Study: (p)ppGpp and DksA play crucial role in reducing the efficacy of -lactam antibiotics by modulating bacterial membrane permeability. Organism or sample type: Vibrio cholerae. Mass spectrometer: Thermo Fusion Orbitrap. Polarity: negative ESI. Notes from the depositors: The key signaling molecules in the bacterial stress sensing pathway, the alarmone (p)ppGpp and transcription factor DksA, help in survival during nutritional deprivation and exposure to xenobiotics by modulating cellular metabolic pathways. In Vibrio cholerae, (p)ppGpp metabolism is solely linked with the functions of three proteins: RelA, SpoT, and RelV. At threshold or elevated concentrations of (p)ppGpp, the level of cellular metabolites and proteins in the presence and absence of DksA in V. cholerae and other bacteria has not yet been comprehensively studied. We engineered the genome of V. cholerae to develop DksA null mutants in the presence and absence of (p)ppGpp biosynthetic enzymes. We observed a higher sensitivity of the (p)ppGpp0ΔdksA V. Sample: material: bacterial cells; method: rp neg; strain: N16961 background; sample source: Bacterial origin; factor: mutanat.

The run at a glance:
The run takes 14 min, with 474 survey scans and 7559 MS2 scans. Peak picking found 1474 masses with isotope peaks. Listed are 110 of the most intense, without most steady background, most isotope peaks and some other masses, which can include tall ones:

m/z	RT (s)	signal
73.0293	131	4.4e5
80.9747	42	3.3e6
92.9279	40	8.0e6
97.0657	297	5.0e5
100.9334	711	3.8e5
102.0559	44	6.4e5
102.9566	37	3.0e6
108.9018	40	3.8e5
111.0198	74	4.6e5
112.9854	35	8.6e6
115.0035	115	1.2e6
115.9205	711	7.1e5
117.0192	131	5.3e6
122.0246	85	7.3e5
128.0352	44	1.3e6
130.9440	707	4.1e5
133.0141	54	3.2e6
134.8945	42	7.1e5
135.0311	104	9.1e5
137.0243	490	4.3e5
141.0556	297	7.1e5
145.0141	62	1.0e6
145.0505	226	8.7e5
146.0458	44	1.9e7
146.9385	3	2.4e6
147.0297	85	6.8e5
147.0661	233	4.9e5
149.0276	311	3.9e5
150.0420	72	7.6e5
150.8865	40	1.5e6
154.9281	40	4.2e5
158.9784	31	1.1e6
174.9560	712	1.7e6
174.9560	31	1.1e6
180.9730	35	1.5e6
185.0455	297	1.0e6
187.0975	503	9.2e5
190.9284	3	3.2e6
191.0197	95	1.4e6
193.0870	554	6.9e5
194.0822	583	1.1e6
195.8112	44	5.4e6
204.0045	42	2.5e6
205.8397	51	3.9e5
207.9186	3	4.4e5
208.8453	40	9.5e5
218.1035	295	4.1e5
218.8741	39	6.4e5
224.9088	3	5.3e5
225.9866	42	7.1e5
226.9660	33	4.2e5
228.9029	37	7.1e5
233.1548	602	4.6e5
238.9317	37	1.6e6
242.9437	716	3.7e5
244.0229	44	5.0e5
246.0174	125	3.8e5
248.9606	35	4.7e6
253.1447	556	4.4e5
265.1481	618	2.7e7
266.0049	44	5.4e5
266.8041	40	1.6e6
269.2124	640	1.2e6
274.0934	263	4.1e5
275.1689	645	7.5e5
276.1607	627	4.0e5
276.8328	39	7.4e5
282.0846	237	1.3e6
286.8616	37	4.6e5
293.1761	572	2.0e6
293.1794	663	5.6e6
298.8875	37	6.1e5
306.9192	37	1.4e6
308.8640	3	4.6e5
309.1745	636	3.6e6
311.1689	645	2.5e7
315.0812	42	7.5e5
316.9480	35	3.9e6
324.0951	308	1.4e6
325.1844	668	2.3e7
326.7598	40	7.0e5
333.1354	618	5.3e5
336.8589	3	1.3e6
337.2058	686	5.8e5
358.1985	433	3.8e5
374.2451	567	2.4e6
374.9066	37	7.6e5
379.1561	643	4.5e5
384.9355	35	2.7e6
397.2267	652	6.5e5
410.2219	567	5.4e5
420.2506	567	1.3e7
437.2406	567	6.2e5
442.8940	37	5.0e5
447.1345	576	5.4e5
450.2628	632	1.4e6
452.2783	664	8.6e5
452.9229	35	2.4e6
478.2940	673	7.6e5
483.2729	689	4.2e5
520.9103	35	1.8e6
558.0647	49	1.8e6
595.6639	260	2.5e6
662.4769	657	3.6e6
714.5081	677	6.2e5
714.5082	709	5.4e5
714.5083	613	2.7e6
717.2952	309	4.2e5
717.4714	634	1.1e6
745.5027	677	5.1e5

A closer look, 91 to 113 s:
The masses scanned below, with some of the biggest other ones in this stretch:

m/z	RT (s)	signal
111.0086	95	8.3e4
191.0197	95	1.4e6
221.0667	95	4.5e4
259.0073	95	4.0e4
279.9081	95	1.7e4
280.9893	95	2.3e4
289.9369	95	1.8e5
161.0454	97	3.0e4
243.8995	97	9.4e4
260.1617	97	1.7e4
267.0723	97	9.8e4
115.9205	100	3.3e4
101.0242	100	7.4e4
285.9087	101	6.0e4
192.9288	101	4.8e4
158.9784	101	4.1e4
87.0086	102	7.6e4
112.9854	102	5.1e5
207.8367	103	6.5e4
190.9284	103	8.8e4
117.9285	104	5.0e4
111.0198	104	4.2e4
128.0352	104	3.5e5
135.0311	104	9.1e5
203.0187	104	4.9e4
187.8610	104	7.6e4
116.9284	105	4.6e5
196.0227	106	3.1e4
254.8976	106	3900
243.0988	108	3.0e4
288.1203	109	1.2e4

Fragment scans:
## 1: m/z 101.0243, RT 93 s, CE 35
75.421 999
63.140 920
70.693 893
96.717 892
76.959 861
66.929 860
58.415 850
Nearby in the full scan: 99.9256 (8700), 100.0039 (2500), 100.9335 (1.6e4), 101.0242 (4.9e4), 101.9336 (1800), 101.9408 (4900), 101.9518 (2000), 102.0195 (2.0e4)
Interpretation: Composition C4H5O3-; not identified further. A better scan would help confirm this. Some main peaks are unassigned, so the spectrum may be mixed.

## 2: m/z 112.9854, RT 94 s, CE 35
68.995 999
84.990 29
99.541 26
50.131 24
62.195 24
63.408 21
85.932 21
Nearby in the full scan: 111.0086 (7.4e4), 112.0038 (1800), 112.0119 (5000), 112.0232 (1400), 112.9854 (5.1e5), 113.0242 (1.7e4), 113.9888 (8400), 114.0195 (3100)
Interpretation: [M-H]- of C2HF3O2; best candidate, uncertain: Trifluoroacetic acid, O=C(O)C(F)(F)F. Likely class: Carboxylic acids and derivatives.
Chance of each structure for C2HF3O2 [M-H]-:
- Trifluoroacetic acid, O=C(O)C(F)(F)F: 0.51
- something else: 0.49
Assigned peaks:
- 68.995 CF3-

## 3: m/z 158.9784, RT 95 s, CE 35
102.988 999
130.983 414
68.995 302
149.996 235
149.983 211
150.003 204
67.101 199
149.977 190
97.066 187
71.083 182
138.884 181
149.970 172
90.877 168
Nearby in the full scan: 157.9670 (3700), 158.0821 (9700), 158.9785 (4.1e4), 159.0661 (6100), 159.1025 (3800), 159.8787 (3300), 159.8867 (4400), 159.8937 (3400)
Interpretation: Reads as magnesium adduct ion (MgC3H3O6-). A better scan would help confirm this.

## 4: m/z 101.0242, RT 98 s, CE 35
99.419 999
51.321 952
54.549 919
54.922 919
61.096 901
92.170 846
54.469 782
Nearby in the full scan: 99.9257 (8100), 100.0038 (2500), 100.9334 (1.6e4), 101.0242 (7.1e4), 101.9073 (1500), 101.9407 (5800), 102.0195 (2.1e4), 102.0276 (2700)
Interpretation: Composition C4H5O3-; not identified further. A better scan would help confirm this. Some main peaks are unassigned, so the spectrum may be mixed.

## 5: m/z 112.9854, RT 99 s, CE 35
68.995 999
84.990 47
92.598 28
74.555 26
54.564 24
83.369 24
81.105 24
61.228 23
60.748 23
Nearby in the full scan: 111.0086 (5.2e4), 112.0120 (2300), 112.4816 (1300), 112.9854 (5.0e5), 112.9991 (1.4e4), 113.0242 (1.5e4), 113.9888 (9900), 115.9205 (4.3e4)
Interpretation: [M-H]- of C2HF3O2; best candidate, uncertain: Trifluoroacetic acid, O=C(O)C(F)(F)F.
Chance of each structure for C2HF3O2 [M-H]-:
- Trifluoroacetic acid, O=C(O)C(F)(F)F: 0.51
- something else: 0.49
Assigned peaks:
- 68.995 CF3-
- 84.990 CF3O-

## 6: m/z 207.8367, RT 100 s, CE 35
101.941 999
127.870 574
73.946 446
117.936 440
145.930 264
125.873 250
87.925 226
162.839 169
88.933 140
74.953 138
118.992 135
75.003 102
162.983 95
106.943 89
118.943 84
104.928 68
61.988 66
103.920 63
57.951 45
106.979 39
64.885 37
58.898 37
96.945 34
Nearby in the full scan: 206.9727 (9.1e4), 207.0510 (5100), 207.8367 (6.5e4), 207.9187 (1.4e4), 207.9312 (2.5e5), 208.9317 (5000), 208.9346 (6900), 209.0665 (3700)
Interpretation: Likely inorganic or metal-containing ion. The spectrum may be mixed.

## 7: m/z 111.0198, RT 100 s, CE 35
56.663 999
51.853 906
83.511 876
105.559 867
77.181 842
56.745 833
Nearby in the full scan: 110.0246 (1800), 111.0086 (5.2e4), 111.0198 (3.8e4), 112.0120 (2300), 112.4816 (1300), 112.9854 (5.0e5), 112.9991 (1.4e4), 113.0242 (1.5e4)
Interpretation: Tentative composition C4H3N2O2-. May be an in-source fragment. Some main peaks are unassigned, so the spectrum may be mixed. The spectrum may be mixed.

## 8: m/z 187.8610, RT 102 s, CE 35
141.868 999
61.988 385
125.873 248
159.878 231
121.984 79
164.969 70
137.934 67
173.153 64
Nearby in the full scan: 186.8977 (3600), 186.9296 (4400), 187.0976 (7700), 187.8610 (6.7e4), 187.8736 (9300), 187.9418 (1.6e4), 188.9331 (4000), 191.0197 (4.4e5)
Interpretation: Likely inorganic or metal-containing ion.

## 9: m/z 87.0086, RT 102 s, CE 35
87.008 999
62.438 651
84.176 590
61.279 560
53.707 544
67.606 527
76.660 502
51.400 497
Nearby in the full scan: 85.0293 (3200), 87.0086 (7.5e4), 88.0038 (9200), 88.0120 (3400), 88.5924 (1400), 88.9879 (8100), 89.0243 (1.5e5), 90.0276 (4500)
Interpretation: Composition C3H3O3-; not identified further. May be an in-source fragment. Some main peaks are unassigned, so the spectrum may be mixed.

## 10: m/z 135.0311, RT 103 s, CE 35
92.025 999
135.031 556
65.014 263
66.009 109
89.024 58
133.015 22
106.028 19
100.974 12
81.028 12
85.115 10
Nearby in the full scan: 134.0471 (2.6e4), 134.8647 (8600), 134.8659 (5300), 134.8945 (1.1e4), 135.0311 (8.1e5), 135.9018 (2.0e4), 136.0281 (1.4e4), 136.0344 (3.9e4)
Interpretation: Composition C5H3N4O-; not identified further. Likely class: Imidazopyrimidines.
Assigned peaks:
- 65.014 C3HN2-
- 92.025 C4H2N3-
- 135.031 precursor

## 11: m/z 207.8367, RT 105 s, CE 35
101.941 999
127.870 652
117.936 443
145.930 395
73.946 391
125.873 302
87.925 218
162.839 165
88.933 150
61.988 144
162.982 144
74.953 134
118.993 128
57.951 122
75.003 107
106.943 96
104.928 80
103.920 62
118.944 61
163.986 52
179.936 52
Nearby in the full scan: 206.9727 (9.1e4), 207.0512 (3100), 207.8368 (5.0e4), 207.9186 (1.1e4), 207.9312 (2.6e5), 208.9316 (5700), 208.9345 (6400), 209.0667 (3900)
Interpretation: Likely inorganic or metal-containing ion. The spectrum may be mixed.

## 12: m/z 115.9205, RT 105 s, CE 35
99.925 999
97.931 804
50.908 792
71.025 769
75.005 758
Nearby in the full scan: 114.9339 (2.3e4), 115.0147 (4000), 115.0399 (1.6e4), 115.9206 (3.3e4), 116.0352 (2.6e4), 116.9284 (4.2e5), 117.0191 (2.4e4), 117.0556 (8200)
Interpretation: Likely inorganic or metal-containing ion.

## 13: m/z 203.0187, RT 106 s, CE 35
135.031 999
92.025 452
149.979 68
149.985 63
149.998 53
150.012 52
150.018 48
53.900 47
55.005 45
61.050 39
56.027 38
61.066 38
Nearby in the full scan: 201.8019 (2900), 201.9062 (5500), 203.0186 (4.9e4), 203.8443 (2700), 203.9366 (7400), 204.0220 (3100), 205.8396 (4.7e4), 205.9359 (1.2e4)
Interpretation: C6H4N4NaO3-; most likely C5H4N4O as [M-H+HCOONa]-. No structure assigned. Likely class: Imidazopyrimidines. This ion alone may not settle the call.
Assigned peaks:
- 92.025 C4H2N3-
- 135.031 C5H3N4O-

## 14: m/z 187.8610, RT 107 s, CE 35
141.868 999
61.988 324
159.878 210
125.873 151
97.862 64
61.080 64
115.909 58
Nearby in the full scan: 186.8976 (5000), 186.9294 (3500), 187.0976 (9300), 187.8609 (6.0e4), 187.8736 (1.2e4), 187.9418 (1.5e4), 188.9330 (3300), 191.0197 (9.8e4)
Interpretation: Likely inorganic or metal-containing ion.

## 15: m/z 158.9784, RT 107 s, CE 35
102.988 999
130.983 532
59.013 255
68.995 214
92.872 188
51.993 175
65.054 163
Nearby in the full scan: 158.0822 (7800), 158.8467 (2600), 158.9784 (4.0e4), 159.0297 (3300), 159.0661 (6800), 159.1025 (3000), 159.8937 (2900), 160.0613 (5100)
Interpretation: Reads as magnesium adduct ion (MgC3H3O6-). A better scan would help confirm this.

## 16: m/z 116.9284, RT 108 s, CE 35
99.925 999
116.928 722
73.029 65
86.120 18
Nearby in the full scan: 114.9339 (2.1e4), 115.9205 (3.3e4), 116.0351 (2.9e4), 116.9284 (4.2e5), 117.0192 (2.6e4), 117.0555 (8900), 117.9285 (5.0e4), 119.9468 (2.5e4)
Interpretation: Likely inorganic or metal-containing ion. A better scan would help confirm this.

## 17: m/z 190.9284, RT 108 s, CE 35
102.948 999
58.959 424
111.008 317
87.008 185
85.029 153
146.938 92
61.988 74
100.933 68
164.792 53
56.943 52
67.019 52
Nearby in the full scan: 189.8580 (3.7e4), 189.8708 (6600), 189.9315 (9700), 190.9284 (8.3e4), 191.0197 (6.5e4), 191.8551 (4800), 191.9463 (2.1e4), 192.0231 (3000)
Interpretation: Likely inorganic or metal-containing ion.

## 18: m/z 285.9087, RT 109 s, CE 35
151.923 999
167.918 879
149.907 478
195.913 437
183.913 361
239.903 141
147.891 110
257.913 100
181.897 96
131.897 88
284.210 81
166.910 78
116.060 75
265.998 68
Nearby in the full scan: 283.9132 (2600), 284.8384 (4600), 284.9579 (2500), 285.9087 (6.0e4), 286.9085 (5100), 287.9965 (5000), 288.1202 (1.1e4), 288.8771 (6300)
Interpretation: Likely inorganic or metal-containing ion.

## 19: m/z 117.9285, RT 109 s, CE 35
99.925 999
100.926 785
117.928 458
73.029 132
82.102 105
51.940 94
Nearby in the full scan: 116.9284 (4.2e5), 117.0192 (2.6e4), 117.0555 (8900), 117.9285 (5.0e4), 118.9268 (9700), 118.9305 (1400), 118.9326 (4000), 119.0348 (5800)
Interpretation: Likely inorganic or metal-containing ion.

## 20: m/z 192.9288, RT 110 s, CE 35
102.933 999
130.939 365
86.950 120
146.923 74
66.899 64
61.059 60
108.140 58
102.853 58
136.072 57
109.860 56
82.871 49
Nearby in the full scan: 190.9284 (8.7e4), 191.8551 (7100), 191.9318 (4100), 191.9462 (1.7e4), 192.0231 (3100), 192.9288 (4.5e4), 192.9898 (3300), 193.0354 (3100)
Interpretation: Likely inorganic or metal-containing ion.

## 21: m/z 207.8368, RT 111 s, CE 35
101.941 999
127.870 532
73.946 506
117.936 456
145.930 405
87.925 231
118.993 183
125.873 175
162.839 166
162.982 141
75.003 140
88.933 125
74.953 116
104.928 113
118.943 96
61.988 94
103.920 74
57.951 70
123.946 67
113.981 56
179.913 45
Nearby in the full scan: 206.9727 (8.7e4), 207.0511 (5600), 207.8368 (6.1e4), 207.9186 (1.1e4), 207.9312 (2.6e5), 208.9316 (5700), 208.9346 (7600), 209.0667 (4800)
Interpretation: Likely inorganic or metal-containing ion. The spectrum may be mixed.

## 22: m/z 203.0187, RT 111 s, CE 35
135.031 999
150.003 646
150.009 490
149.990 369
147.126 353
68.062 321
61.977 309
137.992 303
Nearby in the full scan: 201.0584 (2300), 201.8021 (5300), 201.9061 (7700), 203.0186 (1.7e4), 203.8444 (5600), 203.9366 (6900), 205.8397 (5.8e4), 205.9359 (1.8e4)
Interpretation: Composition C6H4N4NaO3-; not identified further. This ion alone may not settle the call. Some main peaks are unassigned, so the spectrum may be mixed.

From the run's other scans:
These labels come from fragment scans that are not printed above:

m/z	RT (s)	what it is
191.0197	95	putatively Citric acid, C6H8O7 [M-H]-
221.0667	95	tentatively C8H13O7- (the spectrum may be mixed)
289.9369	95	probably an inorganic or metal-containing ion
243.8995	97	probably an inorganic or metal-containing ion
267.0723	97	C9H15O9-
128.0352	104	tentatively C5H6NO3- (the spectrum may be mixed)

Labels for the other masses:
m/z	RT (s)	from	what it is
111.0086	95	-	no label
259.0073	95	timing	probably [M-H+HCOONa]- of the molecule that gives 191.0197 (putatively Citric acid)
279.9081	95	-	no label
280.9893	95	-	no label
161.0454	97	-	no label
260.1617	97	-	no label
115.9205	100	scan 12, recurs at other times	probably an inorganic or metal-containing ion (perhaps background, or a peak's tail)
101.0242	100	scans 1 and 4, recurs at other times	probably C4H5O3- (the spectrum may be mixed) (perhaps background, or a peak's tail)
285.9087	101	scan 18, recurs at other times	probably an inorganic or metal-containing ion (perhaps background, or a peak's tail)
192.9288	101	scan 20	probably an inorganic or metal-containing ion
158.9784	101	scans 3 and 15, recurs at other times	probably a magnesium adduct ion (perhaps background, or a peak's tail)
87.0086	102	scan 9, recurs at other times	probably C3H3O3- (the spectrum may be mixed) (perhaps background, or a peak's tail)
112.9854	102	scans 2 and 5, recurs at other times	tentatively Trifluoroacetic acid, C2HF3O2 [M-H]-, usually a lab contaminant (perhaps background, or a peak's tail)
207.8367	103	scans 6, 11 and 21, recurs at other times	probably an inorganic or metal-containing ion (perhaps background, or a peak's tail)
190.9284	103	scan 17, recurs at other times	probably an inorganic or metal-containing ion (perhaps background, or a peak's tail)
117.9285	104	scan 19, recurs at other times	probably an inorganic or metal-containing ion (perhaps background, or a peak's tail)
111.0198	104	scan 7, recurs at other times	tentatively C4H3N2O2- (the spectrum may be mixed) (perhaps background, or a peak's tail)
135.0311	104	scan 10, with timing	probably [M-H]- of the molecule that gives 203.0187 (C5H4N4O)
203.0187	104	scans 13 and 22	probably C5H4N4O [M-H+HCOONa]-
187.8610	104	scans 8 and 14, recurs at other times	probably an inorganic or metal-containing ion (perhaps background, or a peak's tail)
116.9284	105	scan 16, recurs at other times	probably an inorganic or metal-containing ion (perhaps background, or a peak's tail)
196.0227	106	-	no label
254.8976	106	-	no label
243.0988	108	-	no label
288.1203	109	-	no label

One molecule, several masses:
- At 95 s, 2 masses probably come from one molecule, putatively Citric acid (C6H8O7): 191.0197 [M-H]- and 259.0073 [M-H+HCOONa]-.
- At 104 s, 2 masses probably come from one molecule, C5H4N4O: 203.0187 [M-H+HCOONa]- and 135.0311 [M-H]-.